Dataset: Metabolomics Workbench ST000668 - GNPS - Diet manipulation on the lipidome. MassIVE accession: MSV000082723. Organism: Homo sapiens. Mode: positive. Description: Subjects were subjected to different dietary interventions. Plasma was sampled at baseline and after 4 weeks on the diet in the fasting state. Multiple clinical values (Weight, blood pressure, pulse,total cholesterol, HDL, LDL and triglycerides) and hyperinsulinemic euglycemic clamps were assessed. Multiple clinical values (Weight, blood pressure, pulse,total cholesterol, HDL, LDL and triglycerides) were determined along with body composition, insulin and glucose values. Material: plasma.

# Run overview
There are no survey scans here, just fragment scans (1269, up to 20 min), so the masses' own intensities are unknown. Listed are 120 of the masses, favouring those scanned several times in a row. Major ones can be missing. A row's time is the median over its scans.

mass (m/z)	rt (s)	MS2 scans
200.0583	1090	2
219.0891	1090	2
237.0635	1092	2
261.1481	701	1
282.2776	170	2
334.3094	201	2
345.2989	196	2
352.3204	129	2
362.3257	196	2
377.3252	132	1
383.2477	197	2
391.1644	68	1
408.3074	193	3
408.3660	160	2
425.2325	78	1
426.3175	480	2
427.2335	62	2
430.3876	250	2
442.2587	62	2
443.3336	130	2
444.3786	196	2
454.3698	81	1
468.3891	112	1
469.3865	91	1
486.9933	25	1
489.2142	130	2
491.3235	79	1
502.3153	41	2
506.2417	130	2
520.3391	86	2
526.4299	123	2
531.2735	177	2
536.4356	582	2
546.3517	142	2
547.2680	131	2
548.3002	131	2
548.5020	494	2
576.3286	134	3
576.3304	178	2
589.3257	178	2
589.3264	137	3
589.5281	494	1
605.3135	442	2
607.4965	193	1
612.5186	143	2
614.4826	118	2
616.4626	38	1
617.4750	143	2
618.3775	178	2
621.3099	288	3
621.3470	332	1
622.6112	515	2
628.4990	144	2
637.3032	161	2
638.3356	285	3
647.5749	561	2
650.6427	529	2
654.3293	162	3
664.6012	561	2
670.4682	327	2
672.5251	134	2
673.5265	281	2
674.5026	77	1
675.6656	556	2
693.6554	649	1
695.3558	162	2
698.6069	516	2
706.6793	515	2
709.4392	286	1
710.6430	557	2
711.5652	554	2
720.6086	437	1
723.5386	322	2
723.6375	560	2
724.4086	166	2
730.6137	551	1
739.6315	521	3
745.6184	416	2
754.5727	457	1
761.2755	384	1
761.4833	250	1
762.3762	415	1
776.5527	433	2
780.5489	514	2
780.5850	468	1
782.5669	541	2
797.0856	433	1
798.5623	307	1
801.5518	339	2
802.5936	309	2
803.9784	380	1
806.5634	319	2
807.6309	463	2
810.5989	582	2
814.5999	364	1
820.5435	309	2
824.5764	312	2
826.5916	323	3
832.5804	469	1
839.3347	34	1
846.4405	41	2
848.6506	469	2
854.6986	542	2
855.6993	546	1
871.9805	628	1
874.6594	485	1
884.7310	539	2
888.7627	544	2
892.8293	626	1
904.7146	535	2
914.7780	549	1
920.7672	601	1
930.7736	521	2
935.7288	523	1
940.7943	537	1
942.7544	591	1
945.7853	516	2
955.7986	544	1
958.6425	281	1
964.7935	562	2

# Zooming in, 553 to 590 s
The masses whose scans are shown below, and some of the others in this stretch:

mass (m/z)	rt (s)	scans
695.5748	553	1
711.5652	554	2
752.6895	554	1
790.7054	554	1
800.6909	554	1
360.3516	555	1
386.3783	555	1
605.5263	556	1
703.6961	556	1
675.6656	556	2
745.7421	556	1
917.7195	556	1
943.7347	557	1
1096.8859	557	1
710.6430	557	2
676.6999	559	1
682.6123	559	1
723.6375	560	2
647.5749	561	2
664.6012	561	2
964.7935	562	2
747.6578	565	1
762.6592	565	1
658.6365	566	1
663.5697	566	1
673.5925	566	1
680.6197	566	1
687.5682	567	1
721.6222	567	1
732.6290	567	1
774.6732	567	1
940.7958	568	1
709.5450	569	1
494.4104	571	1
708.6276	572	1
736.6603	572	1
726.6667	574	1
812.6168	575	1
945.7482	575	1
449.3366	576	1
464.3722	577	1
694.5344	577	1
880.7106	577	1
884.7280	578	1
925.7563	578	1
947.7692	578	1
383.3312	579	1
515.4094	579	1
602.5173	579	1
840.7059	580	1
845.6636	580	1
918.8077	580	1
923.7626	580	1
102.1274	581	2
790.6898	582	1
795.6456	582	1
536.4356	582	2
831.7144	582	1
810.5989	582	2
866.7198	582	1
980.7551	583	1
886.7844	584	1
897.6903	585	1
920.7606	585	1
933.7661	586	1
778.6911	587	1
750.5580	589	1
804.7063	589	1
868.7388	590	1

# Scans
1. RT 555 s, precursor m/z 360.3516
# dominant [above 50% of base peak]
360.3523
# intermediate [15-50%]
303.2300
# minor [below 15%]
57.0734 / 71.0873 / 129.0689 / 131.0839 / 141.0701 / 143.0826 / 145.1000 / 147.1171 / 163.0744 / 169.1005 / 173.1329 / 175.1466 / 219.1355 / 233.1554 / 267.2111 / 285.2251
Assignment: By mass alone: 147.1171 C11H15+, 145.1000 C11H13+, 141.0701 C11H9+, 129.0689 C10H9+.

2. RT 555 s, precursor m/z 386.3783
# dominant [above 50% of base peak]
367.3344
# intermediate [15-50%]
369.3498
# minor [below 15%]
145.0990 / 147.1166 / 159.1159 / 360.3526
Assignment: Formula candidates: C27H48N+ 0.70. If right, neutral C27H47N, [M+H]+. If C27H48N+: fragments: 369.3498 C27H45+, 159.1159 C12H15+, 147.1166 C11H15+. Losses from the precursor: NH3 to 369.3498.

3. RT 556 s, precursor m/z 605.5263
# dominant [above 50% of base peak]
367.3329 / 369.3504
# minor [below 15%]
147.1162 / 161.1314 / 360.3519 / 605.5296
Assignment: Formula candidates: C37H69N2O4+ 0.19.

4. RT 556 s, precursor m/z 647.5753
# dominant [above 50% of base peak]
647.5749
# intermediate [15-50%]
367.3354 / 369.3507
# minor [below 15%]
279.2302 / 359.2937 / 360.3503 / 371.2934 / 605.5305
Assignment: Likely the lipid CE 18:3 (C45H74O2, [M+H]+). Confidence 0.90.
Peak formulas, by exact mass: 279.2302 = C18H31O2+; 359.2937 = C24H39O2+; 367.3354 = C27H43+; 369.3507 = C27H45+; 371.2934 = C25H39O2+; 605.5305 = C42H69O2+; 647.5749 = C45H75O2+ (precursor)

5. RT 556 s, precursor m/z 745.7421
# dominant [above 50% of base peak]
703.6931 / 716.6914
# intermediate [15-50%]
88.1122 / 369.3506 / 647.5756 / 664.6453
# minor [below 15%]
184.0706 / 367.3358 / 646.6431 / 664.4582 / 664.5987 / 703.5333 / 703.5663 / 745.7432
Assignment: Losses from the precursor: C3H6 to 703.6931. By mass alone: 88.1122 C5H14N+.

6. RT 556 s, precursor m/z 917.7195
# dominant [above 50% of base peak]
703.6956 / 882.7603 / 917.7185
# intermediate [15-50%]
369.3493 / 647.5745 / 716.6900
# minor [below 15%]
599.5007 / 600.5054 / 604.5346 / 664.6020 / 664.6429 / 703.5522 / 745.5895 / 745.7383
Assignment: Tentative composition C57H98NaO7+. This ion alone may not settle the call.

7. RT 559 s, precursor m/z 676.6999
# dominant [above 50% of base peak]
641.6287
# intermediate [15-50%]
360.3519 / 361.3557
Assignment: Reads as inorganic or metal-containing ion. Confidence 0.80.

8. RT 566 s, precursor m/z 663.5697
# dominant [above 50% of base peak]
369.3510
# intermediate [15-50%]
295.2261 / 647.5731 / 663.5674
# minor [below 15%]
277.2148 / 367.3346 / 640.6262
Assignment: Ion C45H75O3+, likely [M+H]+ of C45H74O3; structure open. Confidence 0.96. Likely class: Steroids and steroid derivatives.
Possible structures for C45H74O3 [M+H]+ (probability): CCCCCc1oc(CCCCCCC(=O)OC2CCC3(C)C(=CCC4C3CCC3(C)C(C(C)CCCC(C)C)CCC43)C2)c(C)c1C: 0.14; something else: 0.86
Peak formulas, by exact mass: 277.2148 = C18H29O2+; 295.2261 = C18H31O3+; 367.3346 = C27H43+; 369.3510 = C27H45+; 663.5674 = C45H75O3+ (precursor)

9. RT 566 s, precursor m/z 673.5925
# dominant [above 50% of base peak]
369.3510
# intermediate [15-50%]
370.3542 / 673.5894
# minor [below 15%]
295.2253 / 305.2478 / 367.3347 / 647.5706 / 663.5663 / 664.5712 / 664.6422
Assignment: Likely the lipid CE 20:4 (C47H76O2, [M+H]+). A better scan would help confirm this. Confidence 0.84.
Peak formulas, by exact mass: 305.2478 = C20H33O2+; 367.3347 = C27H43+; 369.3510 = C27H45+; 647.5706 = C45H75O2+; 673.5894 = C47H77O2+ (precursor)

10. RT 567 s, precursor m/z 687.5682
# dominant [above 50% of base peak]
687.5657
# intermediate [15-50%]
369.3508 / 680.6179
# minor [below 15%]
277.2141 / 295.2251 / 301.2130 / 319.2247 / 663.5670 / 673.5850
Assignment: Tentative composition C45H76NaO3+. The call may need more than this one scan.

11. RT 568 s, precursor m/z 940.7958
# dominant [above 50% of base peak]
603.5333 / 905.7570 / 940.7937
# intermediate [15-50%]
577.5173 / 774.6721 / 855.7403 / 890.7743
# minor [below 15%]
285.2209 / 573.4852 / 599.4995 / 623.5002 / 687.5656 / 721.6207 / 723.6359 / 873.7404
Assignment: Tentative composition C59H106NO7+. A better scan would help confirm this. Confidence 0.81.
Peak formulas, by exact mass: 285.2209 = C20H29O+; 573.4852 = C37H65O4+; 577.5173 = C37H69O4+; 599.4995 = C39H67O4+; 603.5333 = C39H71O4+; 623.5002 = C41H67O4+; 774.6721 = C49H90O6+•; 855.7403 = C55H99O6+; 890.7743 = C55H104NO7+; 905.7570 = C59H101O6+; 940.7937 = C59H106NO7+ (precursor)

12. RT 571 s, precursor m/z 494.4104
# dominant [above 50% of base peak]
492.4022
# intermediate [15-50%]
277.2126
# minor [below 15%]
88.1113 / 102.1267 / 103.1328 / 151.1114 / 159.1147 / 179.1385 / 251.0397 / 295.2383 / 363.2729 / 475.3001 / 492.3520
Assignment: By mass alone: 102.1267 C6H16N+, 88.1113 C5H14N+.

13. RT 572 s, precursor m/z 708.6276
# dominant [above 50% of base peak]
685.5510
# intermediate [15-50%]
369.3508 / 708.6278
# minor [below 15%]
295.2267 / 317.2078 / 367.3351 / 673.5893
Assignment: Ion C47H82NO3+, likely [M+NH4]+ of C47H78O3; structure open. Some main peaks are unassigned, so the spectrum may be mixed.

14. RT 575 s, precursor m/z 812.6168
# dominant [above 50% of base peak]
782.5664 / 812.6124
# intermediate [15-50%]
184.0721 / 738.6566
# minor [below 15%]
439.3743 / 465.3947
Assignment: Tentative composition C46H87NO8P+. Confidence 0.51.
Peak formulas, by exact mass: 184.0721 = C5H15NO4P+; 439.3743 = C27H51O4+; 465.3947 = C29H53O4+; 782.5664 = C44H81NO8P+; 812.6124 = C46H87NO8P+ (precursor)

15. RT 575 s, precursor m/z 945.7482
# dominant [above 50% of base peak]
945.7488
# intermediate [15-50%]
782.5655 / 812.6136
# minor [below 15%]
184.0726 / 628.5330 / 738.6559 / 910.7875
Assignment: Tentative composition C59H102NaO7+. This ion alone may not settle the call.

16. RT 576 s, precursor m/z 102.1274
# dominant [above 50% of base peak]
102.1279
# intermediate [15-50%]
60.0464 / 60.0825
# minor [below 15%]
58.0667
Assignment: Tentative composition C6H16N+.

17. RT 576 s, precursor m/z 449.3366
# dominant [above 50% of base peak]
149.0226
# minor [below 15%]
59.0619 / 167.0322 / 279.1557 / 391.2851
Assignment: Tentative composition C24H50O5P+. Possibly formed in the source.

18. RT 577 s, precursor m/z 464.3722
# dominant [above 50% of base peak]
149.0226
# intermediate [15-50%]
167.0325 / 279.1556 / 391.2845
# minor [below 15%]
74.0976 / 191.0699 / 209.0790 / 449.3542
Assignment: Likely Didecyl phthalate, CCCCCCCCCCOC(=O)c1ccccc1C(=O)OCCCCCCCCCC or a close isomer (C28H46O4, [M+NH4]+). Confidence 0.75.
Peak formulas, by exact mass: 149.0226 = C8H5O3+; 167.0325 = C8H7O4+; 191.0699 = C11H11O3+; 209.0790 = C11H13O4+; 391.2845 = C24H39O4+

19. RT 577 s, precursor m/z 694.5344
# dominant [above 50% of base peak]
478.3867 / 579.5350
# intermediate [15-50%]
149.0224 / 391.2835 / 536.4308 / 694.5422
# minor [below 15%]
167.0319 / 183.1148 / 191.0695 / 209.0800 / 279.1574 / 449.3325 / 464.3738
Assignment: Tentative composition C37H77NO8P+. A better scan would help confirm this.

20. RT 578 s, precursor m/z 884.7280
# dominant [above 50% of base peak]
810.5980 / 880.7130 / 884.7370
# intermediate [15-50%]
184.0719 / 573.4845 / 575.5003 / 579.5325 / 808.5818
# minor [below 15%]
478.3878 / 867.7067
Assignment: Ion formula C55H98NO7+; adduct and structure open. A better scan would help confirm this. Some main peaks are unassigned, so the spectrum may be mixed.

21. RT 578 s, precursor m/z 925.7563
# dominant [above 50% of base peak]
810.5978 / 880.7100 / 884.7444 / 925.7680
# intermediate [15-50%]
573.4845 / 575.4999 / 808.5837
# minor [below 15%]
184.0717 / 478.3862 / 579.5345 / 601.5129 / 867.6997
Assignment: Tentative composition C57H101N2O7+. This ion alone may not settle the call. Confidence 0.65.
Peak formulas, by exact mass: 478.3862 = C29H52NO4+; 579.5345 = C37H71O4+; 601.5129 = C34H69N2O6+; 867.6997 = C55H95O7+; 880.7100 = C56H96O7+•; 884.7444 = C56H100O7+•; 925.7680 = C57H101N2O7+ (precursor)

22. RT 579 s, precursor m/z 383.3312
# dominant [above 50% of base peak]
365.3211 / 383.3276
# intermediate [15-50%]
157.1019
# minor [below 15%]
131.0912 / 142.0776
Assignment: Tentative composition C27H43O+. Confidence 0.90. Likely class: Steroids and steroid derivatives.
Possible structures for C27H42O [M+H]+ (probability): CC(C)CCCC(C)C1CCC2C3=CC=C4CC(O)CCC4(C)C3=CCC21C: 0.17; CC(C)CCCC(C)C1CCC2C3C=CC4=CC(O)CCC4(C)C3C=CC12C: 0.05; CC(C)CCCC(C)C1CC=C2C3=C(C=CC21C)C1(C)CCC(O)CC1CC3: 0.05; cholesta-4,6,8(14)-trien-3beta-ol, CC(C)CCCC(C)C1CCC2=C3C=CC4=CC(O)CCC4(C)C3CCC21C: 0.04; something else: 0.69
Peak formulas, by exact mass: 142.0776 = C11H10+•; 365.3211 = C27H41+; 383.3276 = C27H43O+ (precursor)

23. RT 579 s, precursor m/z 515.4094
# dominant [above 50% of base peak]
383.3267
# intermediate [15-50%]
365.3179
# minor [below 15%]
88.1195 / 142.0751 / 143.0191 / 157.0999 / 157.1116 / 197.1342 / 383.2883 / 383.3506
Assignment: Tentative composition C33H55O4+. Some main peaks are unassigned, so the spectrum may be mixed.

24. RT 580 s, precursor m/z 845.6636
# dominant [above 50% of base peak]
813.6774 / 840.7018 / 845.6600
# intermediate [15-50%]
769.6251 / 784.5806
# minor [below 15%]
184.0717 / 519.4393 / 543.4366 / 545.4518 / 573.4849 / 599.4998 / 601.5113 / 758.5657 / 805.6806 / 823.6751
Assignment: Tentative composition C53H90NaO6+.

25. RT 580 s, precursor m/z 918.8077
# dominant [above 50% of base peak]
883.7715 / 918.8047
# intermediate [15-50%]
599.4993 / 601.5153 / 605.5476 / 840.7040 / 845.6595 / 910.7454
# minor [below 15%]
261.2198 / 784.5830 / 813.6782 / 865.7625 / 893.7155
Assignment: Tentative composition C57H108NO7+.

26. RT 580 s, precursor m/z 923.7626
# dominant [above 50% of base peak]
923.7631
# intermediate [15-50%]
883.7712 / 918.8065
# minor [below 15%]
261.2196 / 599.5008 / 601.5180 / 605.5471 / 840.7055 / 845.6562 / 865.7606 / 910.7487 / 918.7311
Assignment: Tentative composition C57H104NaO7+.

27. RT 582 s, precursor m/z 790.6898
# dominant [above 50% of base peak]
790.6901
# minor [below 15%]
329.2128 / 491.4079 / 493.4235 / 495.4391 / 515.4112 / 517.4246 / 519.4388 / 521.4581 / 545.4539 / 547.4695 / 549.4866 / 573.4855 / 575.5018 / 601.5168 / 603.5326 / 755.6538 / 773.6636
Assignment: triacylglycerol; TG 46:3; C49H88O6; [M+NH4]+. Only the total of carbons and double bonds is known.
Peak formulas, by exact mass: 491.4079 = C31H55O4+; 493.4235 = C31H57O4+; 495.4391 = C31H59O4+; 517.4246 = C33H57O4+; 519.4388 = C33H59O4+; 521.4581 = C33H61O4+; 545.4539 = C35H61O4+; 547.4695 = C35H63O4+; 549.4866 = C35H65O4+; 573.4855 = C37H65O4+; 575.5018 = C37H67O4+; 601.5168 = C39H69O4+; 603.5326 = C39H71O4+; 755.6538 = C49H87O5+; 773.6636 = C49H89O6+; 790.6901 = C49H92NO6+ (precursor)

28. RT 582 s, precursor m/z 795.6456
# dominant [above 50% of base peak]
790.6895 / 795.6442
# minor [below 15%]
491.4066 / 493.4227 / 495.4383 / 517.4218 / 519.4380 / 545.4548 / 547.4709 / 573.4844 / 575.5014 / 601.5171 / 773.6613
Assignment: Appears at about the same time as scan 27, and together they fit one molecule, C49H88O6, as [M+NH4]+ there and [M+Na]+ here. The ion is then C49H88NaO6+.

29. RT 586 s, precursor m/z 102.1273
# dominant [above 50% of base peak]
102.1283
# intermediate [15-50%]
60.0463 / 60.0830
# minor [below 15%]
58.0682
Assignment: Tentative composition C6H16N+.

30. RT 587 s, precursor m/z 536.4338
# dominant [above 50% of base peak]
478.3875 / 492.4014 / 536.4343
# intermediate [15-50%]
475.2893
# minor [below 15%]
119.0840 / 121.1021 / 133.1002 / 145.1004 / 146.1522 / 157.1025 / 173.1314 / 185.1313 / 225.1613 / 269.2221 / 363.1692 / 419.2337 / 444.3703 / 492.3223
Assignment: By mass alone: 173.1314 C13H17+, 145.1004 C11H13+, 133.1002 C10H13+.

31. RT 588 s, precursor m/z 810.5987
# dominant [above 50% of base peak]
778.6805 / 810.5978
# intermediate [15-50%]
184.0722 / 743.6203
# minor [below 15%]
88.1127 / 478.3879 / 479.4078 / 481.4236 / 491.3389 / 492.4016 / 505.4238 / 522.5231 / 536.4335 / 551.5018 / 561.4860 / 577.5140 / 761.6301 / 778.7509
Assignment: Ion formula C46H85NO8P+; adduct and structure open.

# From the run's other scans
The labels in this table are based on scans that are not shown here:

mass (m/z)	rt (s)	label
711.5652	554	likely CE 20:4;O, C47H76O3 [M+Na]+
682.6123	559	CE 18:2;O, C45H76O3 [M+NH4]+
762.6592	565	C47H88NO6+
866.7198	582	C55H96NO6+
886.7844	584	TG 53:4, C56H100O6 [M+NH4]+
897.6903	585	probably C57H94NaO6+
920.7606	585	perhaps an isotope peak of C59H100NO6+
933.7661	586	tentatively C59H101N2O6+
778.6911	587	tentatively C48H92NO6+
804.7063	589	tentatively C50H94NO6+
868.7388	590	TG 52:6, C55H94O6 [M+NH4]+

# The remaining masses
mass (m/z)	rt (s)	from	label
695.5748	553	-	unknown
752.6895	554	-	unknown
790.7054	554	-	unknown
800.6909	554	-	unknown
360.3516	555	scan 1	unknown
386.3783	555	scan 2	unknown
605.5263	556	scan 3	unknown
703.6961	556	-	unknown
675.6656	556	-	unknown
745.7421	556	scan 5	unknown
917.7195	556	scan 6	tentatively C57H98NaO7+
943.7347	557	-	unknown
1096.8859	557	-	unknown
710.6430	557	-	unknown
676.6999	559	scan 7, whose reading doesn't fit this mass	unknown
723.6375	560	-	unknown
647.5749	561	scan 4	likely CE 18:3, C45H74O2 [M+H]+
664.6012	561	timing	probably [M+NH4]+ of the molecule that gives 647.5749 (likely CE 18:3)
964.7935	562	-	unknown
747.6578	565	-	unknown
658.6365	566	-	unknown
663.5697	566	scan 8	probably C45H74O3 [M+H]+
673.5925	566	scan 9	likely CE 20:4, C47H76O2 [M+H]+
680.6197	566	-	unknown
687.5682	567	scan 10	tentatively C45H76NaO3+
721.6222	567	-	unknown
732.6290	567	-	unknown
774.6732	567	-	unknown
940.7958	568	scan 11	tentatively C59H106NO7+
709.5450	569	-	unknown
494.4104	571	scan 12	unknown
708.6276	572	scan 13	probably C47H78O3 [M+NH4]+ (the spectrum may be mixed)
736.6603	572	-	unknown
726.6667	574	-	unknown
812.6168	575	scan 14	tentatively C46H87NO8P+
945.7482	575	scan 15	tentatively C59H102NaO7+
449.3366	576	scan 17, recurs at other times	tentatively C24H50O5P+ (perhaps background, or a peak's tail)
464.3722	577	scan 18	likely Didecyl phthalate or an isomer, C28H46O4 [M+NH4]+, usually a lab contaminant
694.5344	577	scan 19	tentatively C37H77NO8P+
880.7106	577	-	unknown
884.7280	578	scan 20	probably C55H98NO7+ (the spectrum may be mixed)
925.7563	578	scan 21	tentatively C57H101N2O7+
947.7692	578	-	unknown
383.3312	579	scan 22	tentatively C27H43O+
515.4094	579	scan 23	tentatively C33H55O4+ (the spectrum may be mixed)
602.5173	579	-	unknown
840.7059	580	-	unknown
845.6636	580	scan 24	tentatively C53H90NaO6+
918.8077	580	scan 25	tentatively C57H108NO7+
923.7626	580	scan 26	tentatively C57H104NaO7+
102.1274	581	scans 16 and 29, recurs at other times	tentatively C6H16N+ (perhaps background, or a peak's tail)
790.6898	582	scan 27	TG 46:3, C49H88O6 [M+NH4]+
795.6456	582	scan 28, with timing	probably [M+Na]+ of the molecule that gives 790.6898 (TG 46:3)
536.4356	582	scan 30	unknown
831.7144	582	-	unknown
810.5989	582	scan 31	probably C46H85NO8P+
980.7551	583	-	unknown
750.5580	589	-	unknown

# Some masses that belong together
- At 561 s, 2 masses probably come from one molecule, likely CE 18:3 (C45H74O2): 647.5749 [M+H]+ and 664.6012 [M+NH4]+.
- At 582 s, 2 masses probably come from one molecule, TG 46:3 (C49H88O6): 790.6898 [M+NH4]+ and 795.6456 [M+Na]+.